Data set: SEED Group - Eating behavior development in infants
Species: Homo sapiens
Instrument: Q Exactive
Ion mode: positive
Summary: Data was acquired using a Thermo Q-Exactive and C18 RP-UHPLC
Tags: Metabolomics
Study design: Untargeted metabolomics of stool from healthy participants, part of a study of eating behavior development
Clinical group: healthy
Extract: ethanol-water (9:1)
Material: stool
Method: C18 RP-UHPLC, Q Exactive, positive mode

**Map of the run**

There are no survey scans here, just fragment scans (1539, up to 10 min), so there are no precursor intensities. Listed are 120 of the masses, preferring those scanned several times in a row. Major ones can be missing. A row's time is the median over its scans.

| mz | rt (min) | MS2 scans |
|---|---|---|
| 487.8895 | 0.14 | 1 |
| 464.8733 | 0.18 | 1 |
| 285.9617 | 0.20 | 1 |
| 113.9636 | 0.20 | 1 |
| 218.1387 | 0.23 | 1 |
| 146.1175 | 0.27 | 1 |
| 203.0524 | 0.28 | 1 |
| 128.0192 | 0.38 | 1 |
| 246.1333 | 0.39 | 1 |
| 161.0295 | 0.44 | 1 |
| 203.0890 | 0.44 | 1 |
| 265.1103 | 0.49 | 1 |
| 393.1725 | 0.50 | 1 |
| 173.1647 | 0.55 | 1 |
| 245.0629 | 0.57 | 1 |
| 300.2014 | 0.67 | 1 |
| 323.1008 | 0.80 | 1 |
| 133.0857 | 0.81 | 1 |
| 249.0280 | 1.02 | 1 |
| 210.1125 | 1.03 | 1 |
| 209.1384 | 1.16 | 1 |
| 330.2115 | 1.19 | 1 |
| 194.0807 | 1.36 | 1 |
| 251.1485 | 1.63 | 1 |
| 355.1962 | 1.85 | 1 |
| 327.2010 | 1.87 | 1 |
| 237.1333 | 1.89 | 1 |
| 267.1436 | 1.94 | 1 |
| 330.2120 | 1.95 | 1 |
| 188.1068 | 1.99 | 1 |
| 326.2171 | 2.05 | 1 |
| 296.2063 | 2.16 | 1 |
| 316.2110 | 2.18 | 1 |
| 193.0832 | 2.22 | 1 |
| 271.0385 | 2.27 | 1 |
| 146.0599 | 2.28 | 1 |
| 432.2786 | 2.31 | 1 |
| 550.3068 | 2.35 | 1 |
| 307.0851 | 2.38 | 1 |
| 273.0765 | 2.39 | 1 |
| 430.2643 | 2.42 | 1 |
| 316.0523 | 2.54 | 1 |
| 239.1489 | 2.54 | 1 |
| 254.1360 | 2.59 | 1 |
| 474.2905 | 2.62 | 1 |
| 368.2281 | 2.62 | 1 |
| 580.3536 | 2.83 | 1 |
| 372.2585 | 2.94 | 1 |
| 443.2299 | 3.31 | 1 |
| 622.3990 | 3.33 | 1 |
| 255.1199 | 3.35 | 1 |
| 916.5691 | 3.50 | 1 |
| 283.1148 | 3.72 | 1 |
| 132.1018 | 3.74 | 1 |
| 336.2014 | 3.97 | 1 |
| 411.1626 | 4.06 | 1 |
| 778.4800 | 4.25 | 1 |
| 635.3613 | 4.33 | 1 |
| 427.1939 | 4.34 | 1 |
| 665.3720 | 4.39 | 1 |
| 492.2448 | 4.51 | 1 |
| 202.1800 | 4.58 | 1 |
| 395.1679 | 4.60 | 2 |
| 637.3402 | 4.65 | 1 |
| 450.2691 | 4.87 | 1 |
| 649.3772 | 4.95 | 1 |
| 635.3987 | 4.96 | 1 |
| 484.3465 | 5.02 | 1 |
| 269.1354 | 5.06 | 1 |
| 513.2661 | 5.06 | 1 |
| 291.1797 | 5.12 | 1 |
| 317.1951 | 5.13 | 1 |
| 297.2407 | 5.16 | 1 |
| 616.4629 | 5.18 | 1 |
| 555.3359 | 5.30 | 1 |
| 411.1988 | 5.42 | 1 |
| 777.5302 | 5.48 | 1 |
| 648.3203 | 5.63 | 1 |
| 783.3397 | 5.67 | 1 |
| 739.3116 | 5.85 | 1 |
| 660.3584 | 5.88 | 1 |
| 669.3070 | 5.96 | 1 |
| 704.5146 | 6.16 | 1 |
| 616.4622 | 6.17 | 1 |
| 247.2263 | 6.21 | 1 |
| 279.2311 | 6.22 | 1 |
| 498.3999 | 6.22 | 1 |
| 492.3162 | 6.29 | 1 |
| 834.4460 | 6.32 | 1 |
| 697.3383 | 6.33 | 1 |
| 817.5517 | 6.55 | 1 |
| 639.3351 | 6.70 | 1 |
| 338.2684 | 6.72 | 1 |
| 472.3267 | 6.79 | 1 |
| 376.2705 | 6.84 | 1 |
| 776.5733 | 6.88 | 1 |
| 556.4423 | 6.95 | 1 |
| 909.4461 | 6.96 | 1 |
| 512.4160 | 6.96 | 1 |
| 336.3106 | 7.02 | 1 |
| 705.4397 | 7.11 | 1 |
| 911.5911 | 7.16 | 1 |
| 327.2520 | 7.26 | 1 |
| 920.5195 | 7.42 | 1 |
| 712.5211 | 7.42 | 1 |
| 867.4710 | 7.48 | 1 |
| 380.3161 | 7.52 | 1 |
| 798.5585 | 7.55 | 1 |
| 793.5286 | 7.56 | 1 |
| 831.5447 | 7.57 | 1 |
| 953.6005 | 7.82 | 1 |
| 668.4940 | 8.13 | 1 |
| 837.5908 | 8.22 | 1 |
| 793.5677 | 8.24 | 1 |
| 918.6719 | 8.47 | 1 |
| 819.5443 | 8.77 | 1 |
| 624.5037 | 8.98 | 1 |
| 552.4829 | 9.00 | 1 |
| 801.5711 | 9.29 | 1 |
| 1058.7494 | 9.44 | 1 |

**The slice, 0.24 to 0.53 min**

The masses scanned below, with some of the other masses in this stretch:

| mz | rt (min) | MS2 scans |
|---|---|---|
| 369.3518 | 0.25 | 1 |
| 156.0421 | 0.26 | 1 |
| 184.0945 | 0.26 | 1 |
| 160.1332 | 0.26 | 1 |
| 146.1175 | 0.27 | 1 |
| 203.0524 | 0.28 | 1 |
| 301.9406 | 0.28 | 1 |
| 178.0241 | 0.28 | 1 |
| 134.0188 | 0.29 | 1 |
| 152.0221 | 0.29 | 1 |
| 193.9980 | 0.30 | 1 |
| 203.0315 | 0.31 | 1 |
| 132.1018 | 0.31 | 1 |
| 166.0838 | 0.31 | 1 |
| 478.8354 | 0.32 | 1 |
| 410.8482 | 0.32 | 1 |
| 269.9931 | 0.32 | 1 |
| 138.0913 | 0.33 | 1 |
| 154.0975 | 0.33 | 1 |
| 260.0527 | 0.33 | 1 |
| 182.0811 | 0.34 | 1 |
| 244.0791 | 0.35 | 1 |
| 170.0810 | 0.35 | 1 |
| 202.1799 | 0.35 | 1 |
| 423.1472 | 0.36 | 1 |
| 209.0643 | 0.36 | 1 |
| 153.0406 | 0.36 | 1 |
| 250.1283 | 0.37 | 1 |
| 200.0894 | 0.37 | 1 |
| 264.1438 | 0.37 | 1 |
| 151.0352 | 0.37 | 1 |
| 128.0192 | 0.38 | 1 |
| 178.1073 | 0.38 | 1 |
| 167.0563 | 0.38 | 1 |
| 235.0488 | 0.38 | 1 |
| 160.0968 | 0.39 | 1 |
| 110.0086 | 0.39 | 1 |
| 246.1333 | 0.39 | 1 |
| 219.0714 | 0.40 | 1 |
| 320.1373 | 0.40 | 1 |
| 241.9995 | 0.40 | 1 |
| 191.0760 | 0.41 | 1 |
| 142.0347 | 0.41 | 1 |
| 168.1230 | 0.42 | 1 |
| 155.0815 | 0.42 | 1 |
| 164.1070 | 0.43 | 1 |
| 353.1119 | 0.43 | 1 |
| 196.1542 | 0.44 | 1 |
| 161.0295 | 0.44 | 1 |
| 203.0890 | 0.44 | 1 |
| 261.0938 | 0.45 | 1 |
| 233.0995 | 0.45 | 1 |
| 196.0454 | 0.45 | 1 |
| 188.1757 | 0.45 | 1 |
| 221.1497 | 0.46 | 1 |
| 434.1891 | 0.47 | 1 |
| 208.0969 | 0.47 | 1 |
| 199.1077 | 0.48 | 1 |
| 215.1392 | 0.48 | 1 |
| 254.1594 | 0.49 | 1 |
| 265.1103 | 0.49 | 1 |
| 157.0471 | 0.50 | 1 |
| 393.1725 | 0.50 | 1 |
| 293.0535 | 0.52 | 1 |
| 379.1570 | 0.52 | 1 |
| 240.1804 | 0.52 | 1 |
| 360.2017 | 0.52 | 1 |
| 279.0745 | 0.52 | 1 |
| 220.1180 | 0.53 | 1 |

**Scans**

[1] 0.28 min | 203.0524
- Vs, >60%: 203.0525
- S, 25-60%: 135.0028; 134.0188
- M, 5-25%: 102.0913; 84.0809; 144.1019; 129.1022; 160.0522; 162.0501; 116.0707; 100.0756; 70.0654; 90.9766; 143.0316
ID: Precursor loses C2H4O2 to 143.0316.

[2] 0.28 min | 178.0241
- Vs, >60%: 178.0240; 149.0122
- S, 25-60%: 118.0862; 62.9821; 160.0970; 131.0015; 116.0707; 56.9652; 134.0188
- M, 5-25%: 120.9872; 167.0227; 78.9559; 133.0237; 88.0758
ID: Unassigned.

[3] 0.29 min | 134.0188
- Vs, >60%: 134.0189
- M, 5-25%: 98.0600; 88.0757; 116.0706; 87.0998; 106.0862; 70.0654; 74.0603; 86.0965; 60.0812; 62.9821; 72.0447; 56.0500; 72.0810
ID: No annotation.

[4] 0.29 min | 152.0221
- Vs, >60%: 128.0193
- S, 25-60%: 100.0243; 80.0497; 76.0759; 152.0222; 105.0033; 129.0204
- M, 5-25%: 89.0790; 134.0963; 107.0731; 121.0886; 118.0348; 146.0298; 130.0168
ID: Best ion formula, uncertain: C4H7KN3O+. This ion alone may not settle the call.

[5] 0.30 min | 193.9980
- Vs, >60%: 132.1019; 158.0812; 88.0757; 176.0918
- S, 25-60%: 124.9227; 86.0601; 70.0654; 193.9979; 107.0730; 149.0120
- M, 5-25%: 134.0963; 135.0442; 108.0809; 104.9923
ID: No annotation.

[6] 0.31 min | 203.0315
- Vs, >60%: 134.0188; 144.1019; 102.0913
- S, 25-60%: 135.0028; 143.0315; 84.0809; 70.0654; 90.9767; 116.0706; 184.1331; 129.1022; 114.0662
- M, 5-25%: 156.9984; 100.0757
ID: Small ions: 70.0654 C4H8N+.

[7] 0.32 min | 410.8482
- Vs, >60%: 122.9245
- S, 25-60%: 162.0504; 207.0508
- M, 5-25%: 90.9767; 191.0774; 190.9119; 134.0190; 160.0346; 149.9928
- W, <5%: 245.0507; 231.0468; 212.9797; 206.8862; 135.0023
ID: Likely inorganic or metal-containing ion.

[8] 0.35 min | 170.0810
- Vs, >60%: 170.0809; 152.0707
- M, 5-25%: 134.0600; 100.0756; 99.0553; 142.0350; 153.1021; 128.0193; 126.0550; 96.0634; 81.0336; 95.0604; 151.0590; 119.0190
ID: The ion is C8H12NO3+.
Peak formulas, by exact mass:
  170.0809 C8H12NO3+ precursor
  152.0707 C8H10NO2+ (loss of H2O)
  134.0600 C8H8NO+ (loss of 2 H2O)
  126.0550 C6H8NO2+ (loss of C2H4O)
  100.0756 C5H10NO+ (loss of C3H2O2)
  81.0336 C5H5O+ (loss of C3H7NO2)
Structure candidates for C8H11NO3 [M+H]+, most likely first:
  pyridoxine, Cc1ncc(CO)c(CO)c1O: 19%
  not listed: 81%

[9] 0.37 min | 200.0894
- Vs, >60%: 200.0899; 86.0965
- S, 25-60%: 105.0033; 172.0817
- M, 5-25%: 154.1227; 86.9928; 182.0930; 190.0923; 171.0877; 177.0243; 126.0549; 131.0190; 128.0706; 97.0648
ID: Best ion formula, uncertain: C7H15NNaO4+. This ion alone may not settle the call.

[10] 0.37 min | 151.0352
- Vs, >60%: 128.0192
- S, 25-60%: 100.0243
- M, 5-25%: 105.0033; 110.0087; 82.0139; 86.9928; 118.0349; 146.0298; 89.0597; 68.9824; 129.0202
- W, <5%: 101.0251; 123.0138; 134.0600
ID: Probably not a sample metabolite as such: magnesium adduct ion, MgC5H7N2O2+.

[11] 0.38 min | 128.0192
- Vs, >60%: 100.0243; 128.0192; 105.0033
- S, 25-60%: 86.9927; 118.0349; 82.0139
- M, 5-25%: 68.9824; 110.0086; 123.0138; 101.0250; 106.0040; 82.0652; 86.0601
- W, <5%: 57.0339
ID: Probably not a sample metabolite as such: magnesium adduct ion, MgC3H6NO3+.

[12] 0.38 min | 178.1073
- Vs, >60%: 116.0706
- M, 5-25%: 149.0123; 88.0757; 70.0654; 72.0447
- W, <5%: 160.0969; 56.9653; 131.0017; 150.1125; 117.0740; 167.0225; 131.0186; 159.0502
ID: Ion C7H16NO4+, likely [M+H]+ of C7H15NO4; structure open.
Peak formulas, by exact mass:
  160.0969 C7H14NO3+ (loss of H2O)
  116.0706 C5H10NO2+ (loss of C2H6O2)
  88.0757 C4H10NO+ (loss of C3H6O3)
  72.0447 C3H6NO+ (loss of C4H10O3)
  70.0654 C4H8N+ (loss of C3H8O4)
Structure candidates for C7H15NO4 [M+H]+, most likely first:
  O=CN(CCO)CCOCCO (in silico): 20%
  2-[bis(2-hydroxyethyl)amino]ethyl formate, O=COCCN(CCO)CCO: 3%
  not listed: 77%

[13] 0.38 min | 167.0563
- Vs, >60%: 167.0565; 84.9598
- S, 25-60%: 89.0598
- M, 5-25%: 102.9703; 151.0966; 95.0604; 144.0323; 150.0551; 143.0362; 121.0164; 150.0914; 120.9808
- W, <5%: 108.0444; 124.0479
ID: Best ion formula, uncertain: C6H7N4O2+. The call may need more than this one scan.

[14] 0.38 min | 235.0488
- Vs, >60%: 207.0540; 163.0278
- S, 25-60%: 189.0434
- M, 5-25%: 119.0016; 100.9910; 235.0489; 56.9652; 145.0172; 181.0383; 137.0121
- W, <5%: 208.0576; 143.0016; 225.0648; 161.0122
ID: Likely metal adduct ion.

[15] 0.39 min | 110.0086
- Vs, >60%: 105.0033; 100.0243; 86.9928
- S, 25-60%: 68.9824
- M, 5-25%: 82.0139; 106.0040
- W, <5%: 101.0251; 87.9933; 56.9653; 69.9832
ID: Probably not a sample metabolite as such: magnesium adduct ion, MgC3H4NO2+.

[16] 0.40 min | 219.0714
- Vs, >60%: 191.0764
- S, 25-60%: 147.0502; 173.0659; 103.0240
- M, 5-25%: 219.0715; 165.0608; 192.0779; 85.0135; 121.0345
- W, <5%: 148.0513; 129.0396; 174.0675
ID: Precursor loses CO to 191.0764, CH2O2 to 173.0659.

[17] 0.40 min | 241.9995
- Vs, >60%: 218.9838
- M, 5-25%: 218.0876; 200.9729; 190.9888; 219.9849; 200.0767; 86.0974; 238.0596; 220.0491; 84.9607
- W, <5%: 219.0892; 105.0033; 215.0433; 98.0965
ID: Likely inorganic or metal-containing ion. This scan alone may not settle the call.

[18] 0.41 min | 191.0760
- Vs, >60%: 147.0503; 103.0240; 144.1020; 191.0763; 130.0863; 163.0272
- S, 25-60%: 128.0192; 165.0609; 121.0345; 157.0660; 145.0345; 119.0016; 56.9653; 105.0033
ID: Precursor loses C2H6O to 145.0345.

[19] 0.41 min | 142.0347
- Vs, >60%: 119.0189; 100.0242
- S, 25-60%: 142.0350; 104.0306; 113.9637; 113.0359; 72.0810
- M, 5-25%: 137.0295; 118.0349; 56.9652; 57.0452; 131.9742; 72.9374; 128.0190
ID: Precursor loses C2H2O to 100.0242.

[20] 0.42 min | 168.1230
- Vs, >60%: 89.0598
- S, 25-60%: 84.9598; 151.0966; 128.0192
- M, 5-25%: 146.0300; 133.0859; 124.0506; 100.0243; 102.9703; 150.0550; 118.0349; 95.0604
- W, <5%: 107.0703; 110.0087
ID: Tentatively Triethylene glycol, OCCOCCOCCO (C6H14O4, [M+NH4]+).
Peak formulas, by exact mass:
  151.0966 C6H15O4+ (loss of NH3)
  107.0703 C4H11O3+ (loss of C2H7NO)
  89.0598 C4H9O2+
Structure candidates for C6H14O4 [M+NH4]+, most likely first:
  Triethylene glycol, OCCOCCOCCO: 69%
  1-[1-(1-hydroxyethoxy)ethoxy]ethanol, CC(O)OC(C)OC(C)O: 4%
  not listed: 27%

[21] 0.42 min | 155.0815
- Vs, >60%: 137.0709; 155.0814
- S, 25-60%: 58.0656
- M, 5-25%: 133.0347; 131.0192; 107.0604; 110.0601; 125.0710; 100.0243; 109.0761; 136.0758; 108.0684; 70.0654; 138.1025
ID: Ion C7H11N2O2+, likely [M+H]+ of C7H10N2O2; structure open.
Peak formulas, by exact mass:
  155.0814 C7H11N2O2+ precursor
  137.0709 C7H9N2O+ (loss of H2O)
  125.0710 C6H9N2O+ (loss of CH2O)
  110.0601 C6H8NO+ (loss of CH3NO)
  109.0761 C6H9N2+ (loss of CH2O2)
  108.0684 C6H8N2+•
  107.0604 C6H7N2+ (loss of CH4O2)
  70.0654 C4H8N+ (loss of C3H3NO2)
  58.0656 C3H8N+ (loss of C4H3NO2)

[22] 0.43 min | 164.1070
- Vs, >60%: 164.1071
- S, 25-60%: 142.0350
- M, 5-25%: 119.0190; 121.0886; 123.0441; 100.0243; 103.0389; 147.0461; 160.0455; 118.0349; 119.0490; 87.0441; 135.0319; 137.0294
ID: Best ion formula, uncertain: C10H14NO+.

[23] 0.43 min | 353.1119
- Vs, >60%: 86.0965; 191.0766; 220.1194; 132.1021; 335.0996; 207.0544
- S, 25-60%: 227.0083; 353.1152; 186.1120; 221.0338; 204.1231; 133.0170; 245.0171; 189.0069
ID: Precursor loses C6H10O4 to 207.0544. Small ions: 132.1021 C6H14NO2+, 86.0965 C5H12N+.

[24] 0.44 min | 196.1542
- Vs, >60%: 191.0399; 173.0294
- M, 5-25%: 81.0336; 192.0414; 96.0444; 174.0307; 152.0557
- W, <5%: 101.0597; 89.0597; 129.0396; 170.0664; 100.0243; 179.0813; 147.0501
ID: Best ion formula, uncertain: C8H22NO4+. This scan alone may not settle the call. Some main peaks are unassigned, so the spectrum may be mixed.

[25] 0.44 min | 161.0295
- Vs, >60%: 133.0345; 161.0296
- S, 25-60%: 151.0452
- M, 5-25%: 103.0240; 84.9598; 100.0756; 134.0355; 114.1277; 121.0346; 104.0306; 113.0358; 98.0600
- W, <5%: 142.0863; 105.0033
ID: Probably not a sample metabolite as such: magnesium adduct ion, MgC4H9O5+.

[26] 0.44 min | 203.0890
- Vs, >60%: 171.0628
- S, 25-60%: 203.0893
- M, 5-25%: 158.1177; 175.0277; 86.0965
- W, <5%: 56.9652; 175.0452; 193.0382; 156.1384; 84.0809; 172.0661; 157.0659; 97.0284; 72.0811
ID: Best ion formula, uncertain: C7H16NaO5+. This scan alone may not settle the call.
Peak formulas, by exact mass:
  203.0893 C7H16NaO5+ precursor
  171.0628 C6H12NaO4+ (loss of CH4O)

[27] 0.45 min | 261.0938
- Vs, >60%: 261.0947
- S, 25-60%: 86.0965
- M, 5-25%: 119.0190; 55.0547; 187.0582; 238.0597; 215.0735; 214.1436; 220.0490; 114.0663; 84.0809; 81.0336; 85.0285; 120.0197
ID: Small ions: 85.0285 C4H5O2+, 55.0547 C4H7+.

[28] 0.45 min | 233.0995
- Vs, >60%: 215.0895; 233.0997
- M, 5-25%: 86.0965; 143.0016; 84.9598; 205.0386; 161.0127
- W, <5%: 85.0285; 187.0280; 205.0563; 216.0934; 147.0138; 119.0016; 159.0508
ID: Precursor loses H2O to 215.0895. Small ions: 86.0965 C5H12N+.

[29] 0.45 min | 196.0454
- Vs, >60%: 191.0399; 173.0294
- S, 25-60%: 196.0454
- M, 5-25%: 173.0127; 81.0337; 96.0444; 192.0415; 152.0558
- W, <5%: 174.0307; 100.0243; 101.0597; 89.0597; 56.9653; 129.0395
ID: Best ion formula, uncertain: C5H10NO7+. May be an in-source fragment. Some main peaks are unassigned, so the spectrum may be mixed.

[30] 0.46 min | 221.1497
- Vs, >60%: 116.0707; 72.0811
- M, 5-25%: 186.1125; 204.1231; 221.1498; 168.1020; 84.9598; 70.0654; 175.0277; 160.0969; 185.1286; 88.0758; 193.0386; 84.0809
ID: Ion C9H21N2O4+, likely [M+H]+ of C9H20N2O4; structure open.
Peak formulas, by exact mass:
  221.1498 C9H21N2O4+ precursor
  204.1231 C9H18NO4+ (loss of NH3)
  186.1125 C9H16NO3+ (loss of H2O + NH3)
  185.1286 C9H17N2O2+ (loss of 2 H2O)
  168.1020 C9H14NO2+ (loss of 2 H2O + NH3)
  160.0969 C7H14NO3+ (loss of C2H7NO)
  116.0707 C5H10NO2+ (loss of C4H11NO2)
  88.0758 C4H10NO+ (loss of C5H11NO3)
  84.0809 C5H10N+ (loss of C4H11NO4)
  72.0811 C4H10N+ (loss of C5H11NO4)
  70.0654 C4H8N+ (loss of C5H13NO4)
Structure candidates for C9H20N2O4 [M+H]+, most likely first:
  NCCCCNC(=O)CC(O)C(O)CO (in silico): 8%
  NCCCCNCC(=O)C(O)C(O)CO (in silico): 7%
  not listed: 85%

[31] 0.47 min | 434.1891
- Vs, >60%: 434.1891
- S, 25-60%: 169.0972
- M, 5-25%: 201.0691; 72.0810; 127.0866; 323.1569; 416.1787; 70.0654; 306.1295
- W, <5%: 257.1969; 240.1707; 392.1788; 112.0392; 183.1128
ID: Ion C17H32N5O4S2+, likely [M+H]+ of C17H31N5O4S2; structure open.
Peak formulas, by exact mass:
  434.1891 C17H32N5O4S2+ precursor
  416.1787 C17H30N5O3S2+ (loss of H2O)
  392.1788 C15H30N5O3S2+ (loss of C2H2O)
  323.1569 C12H27N4O2S2+ (loss of C5H5NO2)
  306.1295 C12H24N3O2S2+ (loss of C5H8N2O2)
  257.1969 C12H25N4O2+ (loss of C5H7NO2S2)
  240.1707 C12H22N3O2+ (loss of C5H10N2O2S2)
  183.1128 C9H15N2O2+
  169.0972 C8H13N2O2+
  127.0866 C6H11N2O+
  112.0392 C5H6NO2+
  72.0810 C4H10N+
  70.0654 C4H8N+

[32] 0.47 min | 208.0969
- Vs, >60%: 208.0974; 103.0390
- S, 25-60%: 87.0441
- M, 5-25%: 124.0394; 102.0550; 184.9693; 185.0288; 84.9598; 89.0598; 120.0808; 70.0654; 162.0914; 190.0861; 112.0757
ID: Ion C11H14NO3+, likely [M+H]+ of C11H13NO3; structure open.
Peak formulas, by exact mass:
  208.0974 C11H14NO3+ precursor
  190.0861 C11H12NO2+ (loss of H2O)
  162.0914 C10H12NO+ (loss of CH2O2)
  124.0394 C6H6NO2+ (loss of C5H8O)
  120.0808 C8H10N+ (loss of C3H4O3)
  112.0757 C6H10NO+ (loss of C5H4O2)
  103.0390 C4H7O3+ (loss of C7H7N)
  102.0550 C4H8NO2+ (loss of C7H6O)
  87.0441 C4H7O2+ (loss of C7H7NO)
  70.0654 C4H8N+ (loss of C7H6O3)

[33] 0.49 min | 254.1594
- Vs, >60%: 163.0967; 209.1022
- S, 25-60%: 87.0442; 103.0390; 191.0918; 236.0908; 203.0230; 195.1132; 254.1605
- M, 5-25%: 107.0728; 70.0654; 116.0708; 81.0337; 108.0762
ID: The ion is C10H24NO6+. This scan alone may not settle the call.
Peak formulas, by exact mass:
  254.1605 C10H24NO6+ precursor
  209.1022 C8H17O6+ (loss of C2H7N)
  191.0918 C8H15O5+
  163.0967 C7H15O4+ (loss of C3H9NO2)
  103.0390 C4H7O3+
  87.0442 C4H7O2+
  81.0337 C5H5O+

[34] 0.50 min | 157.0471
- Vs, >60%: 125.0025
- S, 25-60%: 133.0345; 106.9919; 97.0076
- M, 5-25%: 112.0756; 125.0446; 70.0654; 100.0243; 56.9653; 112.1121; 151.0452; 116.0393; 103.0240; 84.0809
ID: No annotation.

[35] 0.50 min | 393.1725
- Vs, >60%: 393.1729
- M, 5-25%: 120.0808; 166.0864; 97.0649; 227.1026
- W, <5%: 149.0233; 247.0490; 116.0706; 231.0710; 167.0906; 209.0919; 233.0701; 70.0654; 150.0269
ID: Small ions: 120.0808 C8H10N+, 116.0706 C5H10NO2+, 70.0654 C4H8N+.

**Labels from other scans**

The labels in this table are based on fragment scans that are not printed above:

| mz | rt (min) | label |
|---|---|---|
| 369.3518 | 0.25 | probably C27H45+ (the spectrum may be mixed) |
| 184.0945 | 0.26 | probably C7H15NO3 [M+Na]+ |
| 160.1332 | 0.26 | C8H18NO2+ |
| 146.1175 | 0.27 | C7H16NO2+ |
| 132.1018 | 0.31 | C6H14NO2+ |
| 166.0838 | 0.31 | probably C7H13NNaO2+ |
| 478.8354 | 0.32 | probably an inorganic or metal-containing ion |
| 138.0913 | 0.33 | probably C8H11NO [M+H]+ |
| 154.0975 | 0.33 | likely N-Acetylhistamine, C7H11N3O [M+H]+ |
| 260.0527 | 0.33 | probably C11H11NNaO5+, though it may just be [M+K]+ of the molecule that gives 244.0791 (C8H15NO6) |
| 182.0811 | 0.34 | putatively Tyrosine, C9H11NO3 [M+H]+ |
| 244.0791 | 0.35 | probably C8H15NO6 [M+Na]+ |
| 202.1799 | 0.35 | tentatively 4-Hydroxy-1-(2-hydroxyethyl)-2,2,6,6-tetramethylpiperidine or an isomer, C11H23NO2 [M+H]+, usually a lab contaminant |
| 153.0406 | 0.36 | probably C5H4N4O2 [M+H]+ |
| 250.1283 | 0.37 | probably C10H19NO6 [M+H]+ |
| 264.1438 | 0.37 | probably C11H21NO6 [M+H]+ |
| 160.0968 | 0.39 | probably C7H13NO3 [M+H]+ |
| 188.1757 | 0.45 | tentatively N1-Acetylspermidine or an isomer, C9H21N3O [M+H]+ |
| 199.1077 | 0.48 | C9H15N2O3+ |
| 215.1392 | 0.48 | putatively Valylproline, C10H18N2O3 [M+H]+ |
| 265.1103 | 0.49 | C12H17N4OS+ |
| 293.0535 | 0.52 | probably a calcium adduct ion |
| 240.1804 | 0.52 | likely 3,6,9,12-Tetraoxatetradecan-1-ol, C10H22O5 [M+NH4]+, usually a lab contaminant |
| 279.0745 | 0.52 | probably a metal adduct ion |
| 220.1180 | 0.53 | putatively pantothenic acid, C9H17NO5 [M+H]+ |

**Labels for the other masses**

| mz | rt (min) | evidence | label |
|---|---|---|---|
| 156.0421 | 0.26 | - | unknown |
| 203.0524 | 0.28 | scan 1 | unknown |
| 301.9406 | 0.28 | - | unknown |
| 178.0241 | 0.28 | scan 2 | unknown |
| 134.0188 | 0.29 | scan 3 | unknown |
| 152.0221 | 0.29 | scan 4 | tentatively C4H7KN3O+ |
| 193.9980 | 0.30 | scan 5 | unknown |
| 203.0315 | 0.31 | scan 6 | unknown |
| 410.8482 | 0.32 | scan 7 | probably an inorganic or metal-containing ion |
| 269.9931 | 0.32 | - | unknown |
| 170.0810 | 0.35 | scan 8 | C8H12NO3+ |
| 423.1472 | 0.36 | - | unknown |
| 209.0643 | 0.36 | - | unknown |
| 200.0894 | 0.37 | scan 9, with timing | probably [M+Na]+ of the molecule that gives 178.1073 (C7H15NO4) |
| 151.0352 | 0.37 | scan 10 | probably a magnesium adduct ion |
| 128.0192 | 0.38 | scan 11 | probably a magnesium adduct ion |
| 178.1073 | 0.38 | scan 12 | probably C7H15NO4 [M+H]+ |
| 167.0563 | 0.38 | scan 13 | tentatively C6H7N4O2+ |
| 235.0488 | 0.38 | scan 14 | probably a metal adduct ion |
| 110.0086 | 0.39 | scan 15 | probably a magnesium adduct ion |
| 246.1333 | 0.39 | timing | probably [M+H-H2O]+ of the molecule that gives 264.1438 (C11H21NO6) |
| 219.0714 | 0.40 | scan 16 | unknown |
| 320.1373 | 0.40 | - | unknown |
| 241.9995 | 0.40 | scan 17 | probably an inorganic or metal-containing ion |
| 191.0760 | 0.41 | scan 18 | unknown |
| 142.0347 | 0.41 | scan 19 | unknown |
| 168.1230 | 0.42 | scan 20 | tentatively Triethylene glycol, C6H14O4 [M+NH4]+, usually a lab contaminant |
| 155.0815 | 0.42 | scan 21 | probably C7H10N2O2 [M+H]+ |
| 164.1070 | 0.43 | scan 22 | tentatively C10H14NO+ |
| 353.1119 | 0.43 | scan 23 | unknown |
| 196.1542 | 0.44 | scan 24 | tentatively C8H22NO4+ (the spectrum may be mixed) |
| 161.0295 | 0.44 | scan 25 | probably a magnesium adduct ion |
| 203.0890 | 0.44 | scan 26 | tentatively C7H16NaO5+ |
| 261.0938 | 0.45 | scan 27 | unknown |
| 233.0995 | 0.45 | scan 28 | unknown |
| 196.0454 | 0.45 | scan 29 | tentatively C5H10NO7+ (the spectrum may be mixed) |
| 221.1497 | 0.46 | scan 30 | probably C9H20N2O4 [M+H]+ |
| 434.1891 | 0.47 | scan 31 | probably C17H31N5O4S2 [M+H]+ |
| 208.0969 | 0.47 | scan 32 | probably C11H13NO3 [M+H]+ |
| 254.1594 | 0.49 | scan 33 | probably C10H24NO6+ |
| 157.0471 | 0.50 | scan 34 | unknown |
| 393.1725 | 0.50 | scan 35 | unknown |
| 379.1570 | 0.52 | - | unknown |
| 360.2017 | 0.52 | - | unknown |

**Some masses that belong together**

- At 0.37 min, 2 masses probably come from one molecule, C11H21NO6: 264.1438 [M+H]+ and 246.1333 [M+H-H2O]+.
- At 0.38 min, 2 masses probably come from one molecule, C7H15NO4: 178.1073 [M+H]+ and 200.0894 [M+Na]+.